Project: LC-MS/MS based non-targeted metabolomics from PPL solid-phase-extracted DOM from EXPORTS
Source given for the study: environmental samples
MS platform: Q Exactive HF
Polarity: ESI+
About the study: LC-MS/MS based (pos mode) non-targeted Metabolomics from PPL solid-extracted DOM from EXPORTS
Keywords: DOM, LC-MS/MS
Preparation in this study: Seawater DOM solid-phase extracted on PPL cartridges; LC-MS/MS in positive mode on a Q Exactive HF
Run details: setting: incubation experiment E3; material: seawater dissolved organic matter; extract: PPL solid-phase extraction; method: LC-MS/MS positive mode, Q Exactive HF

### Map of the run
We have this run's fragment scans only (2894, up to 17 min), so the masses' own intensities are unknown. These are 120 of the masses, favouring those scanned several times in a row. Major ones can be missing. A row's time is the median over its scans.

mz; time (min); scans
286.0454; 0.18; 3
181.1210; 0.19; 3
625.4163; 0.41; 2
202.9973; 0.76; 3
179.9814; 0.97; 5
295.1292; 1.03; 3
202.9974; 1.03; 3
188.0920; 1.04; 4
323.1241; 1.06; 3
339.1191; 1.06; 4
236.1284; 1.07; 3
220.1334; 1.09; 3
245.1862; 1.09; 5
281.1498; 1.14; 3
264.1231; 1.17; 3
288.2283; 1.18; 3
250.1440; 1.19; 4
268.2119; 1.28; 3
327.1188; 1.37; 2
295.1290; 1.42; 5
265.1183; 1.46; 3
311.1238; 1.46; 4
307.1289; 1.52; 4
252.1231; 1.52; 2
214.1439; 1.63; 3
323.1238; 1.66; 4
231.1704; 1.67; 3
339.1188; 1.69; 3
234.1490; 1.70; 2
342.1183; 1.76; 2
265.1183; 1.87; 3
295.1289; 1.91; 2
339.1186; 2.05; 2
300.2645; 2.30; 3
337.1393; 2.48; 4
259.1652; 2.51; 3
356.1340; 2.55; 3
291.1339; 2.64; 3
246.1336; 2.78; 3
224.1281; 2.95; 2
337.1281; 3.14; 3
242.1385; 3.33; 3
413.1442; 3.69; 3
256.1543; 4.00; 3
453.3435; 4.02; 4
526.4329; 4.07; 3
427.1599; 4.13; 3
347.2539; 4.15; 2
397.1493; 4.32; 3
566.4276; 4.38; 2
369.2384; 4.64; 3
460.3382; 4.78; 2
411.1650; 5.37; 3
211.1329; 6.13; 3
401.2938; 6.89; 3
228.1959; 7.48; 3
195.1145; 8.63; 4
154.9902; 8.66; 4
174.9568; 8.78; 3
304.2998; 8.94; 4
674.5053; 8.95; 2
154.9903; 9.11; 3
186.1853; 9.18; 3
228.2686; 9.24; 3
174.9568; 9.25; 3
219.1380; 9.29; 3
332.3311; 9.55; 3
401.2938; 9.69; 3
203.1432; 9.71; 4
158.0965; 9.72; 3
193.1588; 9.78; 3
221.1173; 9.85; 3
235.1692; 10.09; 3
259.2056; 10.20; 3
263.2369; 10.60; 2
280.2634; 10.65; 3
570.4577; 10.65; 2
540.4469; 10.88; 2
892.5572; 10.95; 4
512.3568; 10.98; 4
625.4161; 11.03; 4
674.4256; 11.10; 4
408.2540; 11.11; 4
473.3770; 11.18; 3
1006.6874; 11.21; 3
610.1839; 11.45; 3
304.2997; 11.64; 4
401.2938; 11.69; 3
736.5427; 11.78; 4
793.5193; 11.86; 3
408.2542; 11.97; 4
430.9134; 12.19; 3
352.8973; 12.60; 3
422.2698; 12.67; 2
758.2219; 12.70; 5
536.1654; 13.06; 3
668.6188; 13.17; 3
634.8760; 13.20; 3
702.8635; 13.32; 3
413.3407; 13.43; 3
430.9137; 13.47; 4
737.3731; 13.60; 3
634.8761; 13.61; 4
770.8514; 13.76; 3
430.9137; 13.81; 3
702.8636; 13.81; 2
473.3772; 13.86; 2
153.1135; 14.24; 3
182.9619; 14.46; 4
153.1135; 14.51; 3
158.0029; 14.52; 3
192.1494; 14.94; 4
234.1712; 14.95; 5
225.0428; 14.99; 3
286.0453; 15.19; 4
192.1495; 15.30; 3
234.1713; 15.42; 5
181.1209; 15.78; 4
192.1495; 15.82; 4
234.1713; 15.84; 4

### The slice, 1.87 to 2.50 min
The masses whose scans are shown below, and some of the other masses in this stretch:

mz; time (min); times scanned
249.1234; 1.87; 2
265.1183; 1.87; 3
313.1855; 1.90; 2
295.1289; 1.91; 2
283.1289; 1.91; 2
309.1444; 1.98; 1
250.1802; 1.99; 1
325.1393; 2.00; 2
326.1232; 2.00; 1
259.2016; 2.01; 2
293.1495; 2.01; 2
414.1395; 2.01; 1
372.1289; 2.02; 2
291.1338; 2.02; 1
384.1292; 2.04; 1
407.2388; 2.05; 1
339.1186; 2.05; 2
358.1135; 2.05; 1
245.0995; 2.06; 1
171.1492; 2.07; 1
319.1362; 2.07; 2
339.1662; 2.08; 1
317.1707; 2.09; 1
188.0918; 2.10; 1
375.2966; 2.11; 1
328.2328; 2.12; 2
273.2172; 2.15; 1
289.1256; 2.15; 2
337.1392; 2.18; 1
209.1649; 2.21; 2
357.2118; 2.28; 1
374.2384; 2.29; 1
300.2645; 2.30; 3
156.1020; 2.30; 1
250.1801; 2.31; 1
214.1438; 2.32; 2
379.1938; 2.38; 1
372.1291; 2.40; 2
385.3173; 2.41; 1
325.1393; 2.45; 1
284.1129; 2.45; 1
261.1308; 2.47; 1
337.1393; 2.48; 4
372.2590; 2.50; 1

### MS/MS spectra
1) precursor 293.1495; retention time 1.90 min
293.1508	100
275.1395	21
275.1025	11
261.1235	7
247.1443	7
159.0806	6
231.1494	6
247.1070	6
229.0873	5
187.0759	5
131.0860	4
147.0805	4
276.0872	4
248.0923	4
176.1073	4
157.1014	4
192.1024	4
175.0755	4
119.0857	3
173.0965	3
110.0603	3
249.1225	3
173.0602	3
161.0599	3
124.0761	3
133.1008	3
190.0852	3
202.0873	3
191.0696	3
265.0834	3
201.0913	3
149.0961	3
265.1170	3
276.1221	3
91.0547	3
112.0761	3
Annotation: Ion formula probably C15H21N2O4+. (p = 0.87).
Assigned peaks:
  91.0547: C7H7+
  110.0603: C6H8NO+
  112.0761: C6H10NO+
  119.0857: C9H11+
  124.0761: C7H10NO+
  131.0860: C10H11+
  133.1008: C10H13+
  147.0805: C10H11O+
  149.0961: C10H13O+
  157.1014: C12H13+
  159.0806: C11H11O+
  161.0599: C10H9O2+
  173.0602: C11H9O2+
  173.0965: C12H13O+
  175.0755: C11H11O2+
  176.1073: C11H14NO+
  187.0759: C12H11O2+
  192.1024: C11H14NO2+
  201.0913: C13H13O2+ (loss of C2H8N2O2)
  202.0873: C12H12NO2+ (loss of C3H9NO2)
  229.0873: C14H13O3+
  231.1494: C14H19N2O+ (loss of CH2O3)
  247.1443: C14H19N2O2+ (loss of CH2O2)
  248.0923: C13H14NO4+ (loss of C2H7N)
  261.1235: C14H17N2O3+ (loss of CH4O)
  275.1395: C15H19N2O3+ (loss of H2O)
  293.1508: C15H21N2O4+ (precursor)
Chance of each structure for C15H20N2O4 [M+H]+:
  Epiderstatin, CC1CC(C)C(O)=NC1=CC(=O)CC1CC(=O)N=C(O)C1 (0.20)
  not listed (0.80)

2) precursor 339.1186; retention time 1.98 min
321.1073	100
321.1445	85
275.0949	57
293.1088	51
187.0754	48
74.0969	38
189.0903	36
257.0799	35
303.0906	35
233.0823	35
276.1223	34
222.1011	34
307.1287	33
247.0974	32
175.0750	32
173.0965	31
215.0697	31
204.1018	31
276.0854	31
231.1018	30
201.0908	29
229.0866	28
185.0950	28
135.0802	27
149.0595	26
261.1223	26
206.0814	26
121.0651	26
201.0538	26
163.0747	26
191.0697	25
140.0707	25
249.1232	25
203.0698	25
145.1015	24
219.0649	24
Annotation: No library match. No formula scored well. Low-mass fragments fit 140.0707 C7H10NO2+, 121.0651 C8H9O+, 74.0969 C4H12N+.

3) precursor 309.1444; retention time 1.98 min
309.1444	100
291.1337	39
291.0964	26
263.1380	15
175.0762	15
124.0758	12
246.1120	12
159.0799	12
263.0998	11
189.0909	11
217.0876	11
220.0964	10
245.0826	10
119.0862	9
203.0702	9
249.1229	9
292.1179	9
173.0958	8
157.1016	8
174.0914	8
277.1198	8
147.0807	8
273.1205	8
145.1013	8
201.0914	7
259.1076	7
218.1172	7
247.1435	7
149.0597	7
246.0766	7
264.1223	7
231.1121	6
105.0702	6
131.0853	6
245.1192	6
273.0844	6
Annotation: Composition C15H21N2O5+; not identified further.

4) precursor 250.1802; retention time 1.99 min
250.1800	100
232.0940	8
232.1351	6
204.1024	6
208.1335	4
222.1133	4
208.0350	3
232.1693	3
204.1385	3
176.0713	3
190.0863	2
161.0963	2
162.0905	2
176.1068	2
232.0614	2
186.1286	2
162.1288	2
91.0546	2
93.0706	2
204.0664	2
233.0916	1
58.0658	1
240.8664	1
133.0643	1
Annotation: Likely formula C15H23NO2 ([M+H]+, ion C15H24NO2+).

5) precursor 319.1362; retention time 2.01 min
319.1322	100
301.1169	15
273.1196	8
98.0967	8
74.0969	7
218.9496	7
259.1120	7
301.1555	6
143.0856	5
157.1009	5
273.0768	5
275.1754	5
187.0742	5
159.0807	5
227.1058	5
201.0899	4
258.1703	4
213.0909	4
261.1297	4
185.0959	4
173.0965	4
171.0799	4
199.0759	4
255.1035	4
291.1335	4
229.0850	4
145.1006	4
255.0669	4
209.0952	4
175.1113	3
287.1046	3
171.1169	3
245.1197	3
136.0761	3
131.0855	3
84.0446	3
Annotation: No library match. No formula scored well. Low-mass fragments fit 171.1169 C13H15+, 143.0856 C11H11+, 136.0761 C8H10NO+, 131.0855 C10H11+, 98.0967 C6H12N+, 84.0446 C4H6NO+, 74.0969 C4H12N+.

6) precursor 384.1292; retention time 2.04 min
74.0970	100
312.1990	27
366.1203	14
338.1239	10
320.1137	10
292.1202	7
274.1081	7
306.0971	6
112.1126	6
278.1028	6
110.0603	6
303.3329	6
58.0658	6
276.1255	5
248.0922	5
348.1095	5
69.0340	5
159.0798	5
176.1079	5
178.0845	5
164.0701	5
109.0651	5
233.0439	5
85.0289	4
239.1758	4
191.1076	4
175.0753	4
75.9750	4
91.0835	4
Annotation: Ion formula probably C17H22NO9+. (p = 0.81).
Assigned peaks:
  58.0658: C3H8N+
  69.0340: C4H5O+
  74.0970: C4H12N+
  85.0289: C4H5O2+
  109.0651: C7H9O+
  110.0603: C6H8NO+
  112.1126: C7H14N+
  164.0701: C9H10NO2+
  175.0753: C11H11O2+
  176.1079: C11H14NO+
  191.1076: C12H15O2+
  248.0922: C13H14NO4+
  274.1081: C15H16NO4+
  278.1028: C14H16NO5+
  306.0971: C15H16NO6+ (loss of C2H6O3)
  320.1137: C16H18NO6+ (loss of CH2O2 + H2O)
  338.1239: C16H20NO7+ (loss of CH2O2)
  348.1095: C17H18NO7+ (loss of 2 H2O)
  366.1203: C17H20NO8+ (loss of H2O)

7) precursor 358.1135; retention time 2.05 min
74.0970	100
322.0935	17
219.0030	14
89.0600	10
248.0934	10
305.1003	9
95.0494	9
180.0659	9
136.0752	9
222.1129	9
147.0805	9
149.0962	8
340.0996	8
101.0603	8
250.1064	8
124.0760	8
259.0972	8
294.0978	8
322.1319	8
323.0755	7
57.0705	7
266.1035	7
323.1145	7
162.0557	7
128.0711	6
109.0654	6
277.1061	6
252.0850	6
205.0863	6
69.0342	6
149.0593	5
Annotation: Ion formula probably C15H20NO9+. (p = 0.81).
Assigned peaks:
  57.0705: C4H9+
  69.0342: C4H5O+
  74.0970: C4H12N+
  89.0600: C4H9O2+
  95.0494: C6H7O+
  101.0603: C5H9O2+
  109.0654: C7H9O+
  124.0760: C7H10NO+
  128.0711: C6H10NO2+
  136.0752: C8H10NO+
  147.0805: C10H11O+
  149.0593: C9H9O2+
  149.0962: C10H13O+
  162.0557: C9H8NO2+
  180.0659: C9H10NO3+
  205.0863: C12H13O3+
  222.1129: C12H16NO3+
  248.0934: C13H14NO4+
  266.1035: C13H16NO5+ (loss of C2H4O4)
  294.0978: C14H16NO6+ (loss of CH2O2 + H2O)
  322.0935: C15H16NO7+ (loss of 2 H2O)

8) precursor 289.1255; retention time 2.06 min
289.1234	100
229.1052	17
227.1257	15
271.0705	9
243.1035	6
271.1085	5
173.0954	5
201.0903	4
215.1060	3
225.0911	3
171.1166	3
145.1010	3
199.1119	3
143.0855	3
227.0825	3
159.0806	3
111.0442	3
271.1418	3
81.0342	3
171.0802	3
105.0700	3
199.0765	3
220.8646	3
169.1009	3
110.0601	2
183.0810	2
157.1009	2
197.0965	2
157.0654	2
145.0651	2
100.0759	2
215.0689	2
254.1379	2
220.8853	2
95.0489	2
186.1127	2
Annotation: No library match. No formula scored well. Neutral losses: C2H4O2 to 229.1052. Low-mass fragments fit 159.0806 C11H11O+, 143.0855 C11H11+, 111.0442 C6H7O2+, 110.0601 C6H8NO+, 105.0700 C8H9+, 100.0759 C5H10NO+, 95.0489 C6H7O+, 81.0342 C5H5O+.

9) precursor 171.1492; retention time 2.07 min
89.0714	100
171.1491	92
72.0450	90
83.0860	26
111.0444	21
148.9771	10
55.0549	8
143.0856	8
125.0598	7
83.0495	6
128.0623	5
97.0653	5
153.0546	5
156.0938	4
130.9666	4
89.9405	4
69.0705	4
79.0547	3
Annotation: [M+H]+ of C9H18N2O; best candidate, uncertain: 3-Cyclohexyl-1,1-dimethylurea, CN(C)C(=O)NC1CCCCC1. (p = 0.63).
Assigned peaks:
  55.0549: C4H7+
  72.0450: C3H6NO+ (loss of C6H13N)
  83.0495: C5H7O+ (loss of C4H12N2)
  83.0860: C6H11+ (loss of C3H8N2O)
  89.0714: C3H9N2O+ (loss of C6H10)
  97.0653: C6H9O+ (loss of C3H10N2)
  171.1491: C9H19N2O+ (precursor)
Chance of each structure for C9H18N2O [M+H]+:
  3-Cyclohexyl-1,1-dimethylurea, CN(C)C(=O)NC1CCCCC1 (0.63)
  not listed (0.37)

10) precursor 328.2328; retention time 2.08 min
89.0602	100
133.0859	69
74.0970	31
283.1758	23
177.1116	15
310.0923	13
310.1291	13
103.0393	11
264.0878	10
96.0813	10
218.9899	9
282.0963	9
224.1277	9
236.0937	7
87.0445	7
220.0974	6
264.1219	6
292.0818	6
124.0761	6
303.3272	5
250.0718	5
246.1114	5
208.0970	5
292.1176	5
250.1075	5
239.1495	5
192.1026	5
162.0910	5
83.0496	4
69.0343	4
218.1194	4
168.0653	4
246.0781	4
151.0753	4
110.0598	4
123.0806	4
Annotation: Ion formula probably C14H34NO7+. A better scan would help confirm this. (p = 0.76).
Assigned peaks:
  69.0343: C4H5O+
  83.0496: C5H7O+
  87.0445: C4H7O2+
  89.0602: C4H9O2+
  103.0393: C4H7O3+
  133.0859: C6H13O3+
  162.0910: C10H12NO+
  239.1495: C10H23O6+ (loss of C4H11NO)
  283.1758: C12H27O7+ (loss of C2H7N)

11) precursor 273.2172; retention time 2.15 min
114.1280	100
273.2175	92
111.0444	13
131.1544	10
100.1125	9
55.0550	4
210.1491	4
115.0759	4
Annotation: Likely formula C14H28N2O3 ([M+H]+, ion C14H29N2O3+). (p = 0.98).
Assigned peaks:
  55.0550: C4H7+
  100.1125: C6H14N+
  111.0444: C6H7O2+
  114.1280: C7H16N+
  131.1544: C7H19N2+
  273.2175: C14H29N2O3+ (precursor)
Chance of each structure for C14H28N2O3 [M+H]+:
  CNCCCCCCNC(=O)CCCCCC(=O)O (in silico) (0.14)
  not listed (0.86)

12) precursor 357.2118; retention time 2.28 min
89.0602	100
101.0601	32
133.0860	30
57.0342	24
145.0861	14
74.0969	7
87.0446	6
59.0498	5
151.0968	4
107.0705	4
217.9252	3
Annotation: Likely formula C15H32O9 ([M+H]+, ion C15H33O9+). (p = 0.98). Class: Glycerolipids.
Assigned peaks:
  57.0342: C3H5O+
  59.0498: C3H7O+
  87.0446: C4H7O2+
  89.0602: C4H9O2+
  101.0601: C5H9O2+
  133.0860: C6H13O3+
  145.0861: C7H13O3+
  151.0968: C6H15O4+
Chance of each structure for C15H32O9 [M+H]+:
  1,3-bis[2-[2-(2-hydroxyethoxy)ethoxy]ethoxy]propan-2-ol, OCCOCCOCCOCC(O)COCCOCCOCCO (0.16)
  not listed (0.84)

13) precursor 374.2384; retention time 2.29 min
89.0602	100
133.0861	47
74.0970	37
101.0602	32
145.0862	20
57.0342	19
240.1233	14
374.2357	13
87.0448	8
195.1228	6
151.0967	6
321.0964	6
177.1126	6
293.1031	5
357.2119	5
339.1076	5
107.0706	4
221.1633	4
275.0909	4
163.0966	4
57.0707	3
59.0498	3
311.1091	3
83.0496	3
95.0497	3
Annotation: Comes out with scan 12, and the two masses fit one molecule, C15H32O9, as [M+H]+ there and [M+NH4]+ here. That would make the ion C15H36NO9+.
Assigned peaks:
  57.0342: C3H5O+
  87.0448: C4H7O2+
  89.0602: C4H9O2+
  101.0602: C5H9O2+
  107.0706: C4H11O3+
  133.0861: C6H13O3+
  145.0862: C7H13O3+
  151.0967: C6H15O4+
  177.1126: C8H17O4+
  195.1228: C8H19O5+
  357.2119: C15H33O9+ (loss of NH3)
  374.2357: C15H36NO9+ (precursor)

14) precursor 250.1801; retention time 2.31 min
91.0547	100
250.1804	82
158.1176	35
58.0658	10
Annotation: Likely formula C15H24NO2 ([M]+, ion C15H24NO2+). (p = 0.91).
Assigned peaks:
  58.0658: C3H8N+
  91.0547: C7H7+
  158.1176: C8H16NO2+ (loss of C7H8)
  250.1804: C15H24NO2+ (precursor)
Chance of each structure:
  C[N+](C)(CCCCCC(=O)O)Cc1ccccc1 as [M]+ (in silico) (0.21)
  8-(benzylamino)octanoic acid, O=C(O)CCCCCCCNCc1ccccc1 as [M+H]+ (0.03)
  not listed (0.76)

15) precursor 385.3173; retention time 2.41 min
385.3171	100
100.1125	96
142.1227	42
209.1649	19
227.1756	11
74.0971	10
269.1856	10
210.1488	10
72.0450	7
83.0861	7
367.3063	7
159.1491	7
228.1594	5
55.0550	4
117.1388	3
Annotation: Likely formula C20H40N4O3 ([M+H]+, ion C20H41N4O3+). (p = 0.97).
Assigned peaks:
  55.0550: C4H7+
  72.0450: C3H6NO+
  74.0971: C4H12N+
  83.0861: C6H11+
  100.1125: C6H14N+
  142.1227: C8H16NO+
  159.1491: C8H19N2O+
  209.1649: C12H21N2O+
  210.1488: C12H20NO2+
  227.1756: C12H23N2O2+
  228.1594: C12H22NO3+
  385.3171: C20H41N4O3+ (precursor)
Chance of each structure for C20H40N4O3 [M+H]+:
  CC(=O)NCCCCCCNC(=O)CCCCC(=O)NCCCCCCN (in silico) (0.19)
  not listed (0.81)

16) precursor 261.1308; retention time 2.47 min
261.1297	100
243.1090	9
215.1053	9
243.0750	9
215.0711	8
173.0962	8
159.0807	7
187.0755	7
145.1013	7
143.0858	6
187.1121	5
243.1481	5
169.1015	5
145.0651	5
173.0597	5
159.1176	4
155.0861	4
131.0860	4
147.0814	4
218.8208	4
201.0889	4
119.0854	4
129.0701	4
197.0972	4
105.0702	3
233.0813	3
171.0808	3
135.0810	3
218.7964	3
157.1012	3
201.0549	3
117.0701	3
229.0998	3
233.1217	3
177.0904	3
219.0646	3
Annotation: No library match. No formula scored well. Low-mass fragments fit 169.1015 C13H13+, 159.1176 C12H15+, 157.1012 C12H13+, 155.0861 C12H11+, 145.1013 C11H13+, 143.0858 C11H11+, 135.0810 C9H11O+, 131.0860 C10H11+, 129.0701 C10H9+, 119.0854 C9H11+, 117.0701 C9H9+, 105.0702 C8H9+.

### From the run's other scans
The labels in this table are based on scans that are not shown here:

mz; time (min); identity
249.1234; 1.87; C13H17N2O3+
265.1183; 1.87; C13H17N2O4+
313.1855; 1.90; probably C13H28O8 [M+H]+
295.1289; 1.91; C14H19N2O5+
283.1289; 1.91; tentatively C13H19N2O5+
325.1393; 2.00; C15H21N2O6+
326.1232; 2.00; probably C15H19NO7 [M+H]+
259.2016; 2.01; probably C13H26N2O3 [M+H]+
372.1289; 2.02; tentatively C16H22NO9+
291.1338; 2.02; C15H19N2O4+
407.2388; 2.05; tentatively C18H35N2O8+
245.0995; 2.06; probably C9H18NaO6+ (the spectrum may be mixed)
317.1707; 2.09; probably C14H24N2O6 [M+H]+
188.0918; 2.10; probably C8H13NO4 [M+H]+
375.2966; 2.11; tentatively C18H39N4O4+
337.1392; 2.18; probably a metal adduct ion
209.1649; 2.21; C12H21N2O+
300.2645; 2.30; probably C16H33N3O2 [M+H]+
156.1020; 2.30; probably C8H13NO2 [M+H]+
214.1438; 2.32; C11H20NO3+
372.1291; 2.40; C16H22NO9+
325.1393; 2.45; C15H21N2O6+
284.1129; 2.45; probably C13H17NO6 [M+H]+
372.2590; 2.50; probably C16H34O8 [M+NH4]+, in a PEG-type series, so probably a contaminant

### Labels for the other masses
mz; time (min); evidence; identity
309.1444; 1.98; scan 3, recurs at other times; probably C15H21N2O5+ (perhaps background, or a peak's tail)
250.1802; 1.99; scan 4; probably C15H23NO2 [M+H]+
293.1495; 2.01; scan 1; tentatively C15H21N2O4+
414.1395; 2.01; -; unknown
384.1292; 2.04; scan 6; tentatively C17H22NO9+
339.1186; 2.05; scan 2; unknown
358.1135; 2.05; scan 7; tentatively C15H20NO9+
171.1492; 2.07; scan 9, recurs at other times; tentatively 3-Cyclohexyl-1,1-dimethylurea, C9H18N2O [M+H]+ (perhaps background, or a peak's tail)
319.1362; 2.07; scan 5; unknown
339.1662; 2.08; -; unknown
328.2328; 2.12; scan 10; tentatively C14H34NO7+, in a PEG-type series, so probably a contaminant
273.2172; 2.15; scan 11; probably C14H28N2O3 [M+H]+
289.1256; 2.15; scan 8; unknown
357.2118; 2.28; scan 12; probably C15H32O9 [M+H]+
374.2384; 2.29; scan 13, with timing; probably [M+NH4]+ of the molecule that gives 357.2118 (C15H32O9)
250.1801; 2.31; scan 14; probably C15H24NO2 [M]+
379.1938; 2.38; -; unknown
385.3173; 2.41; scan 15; probably C20H40N4O3 [M+H]+
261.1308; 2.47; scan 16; unknown
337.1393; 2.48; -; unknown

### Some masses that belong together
- At 2.28 min, 2 masses probably come from one molecule, C15H32O9: 357.2118 [M+H]+ and 374.2384 [M+NH4]+.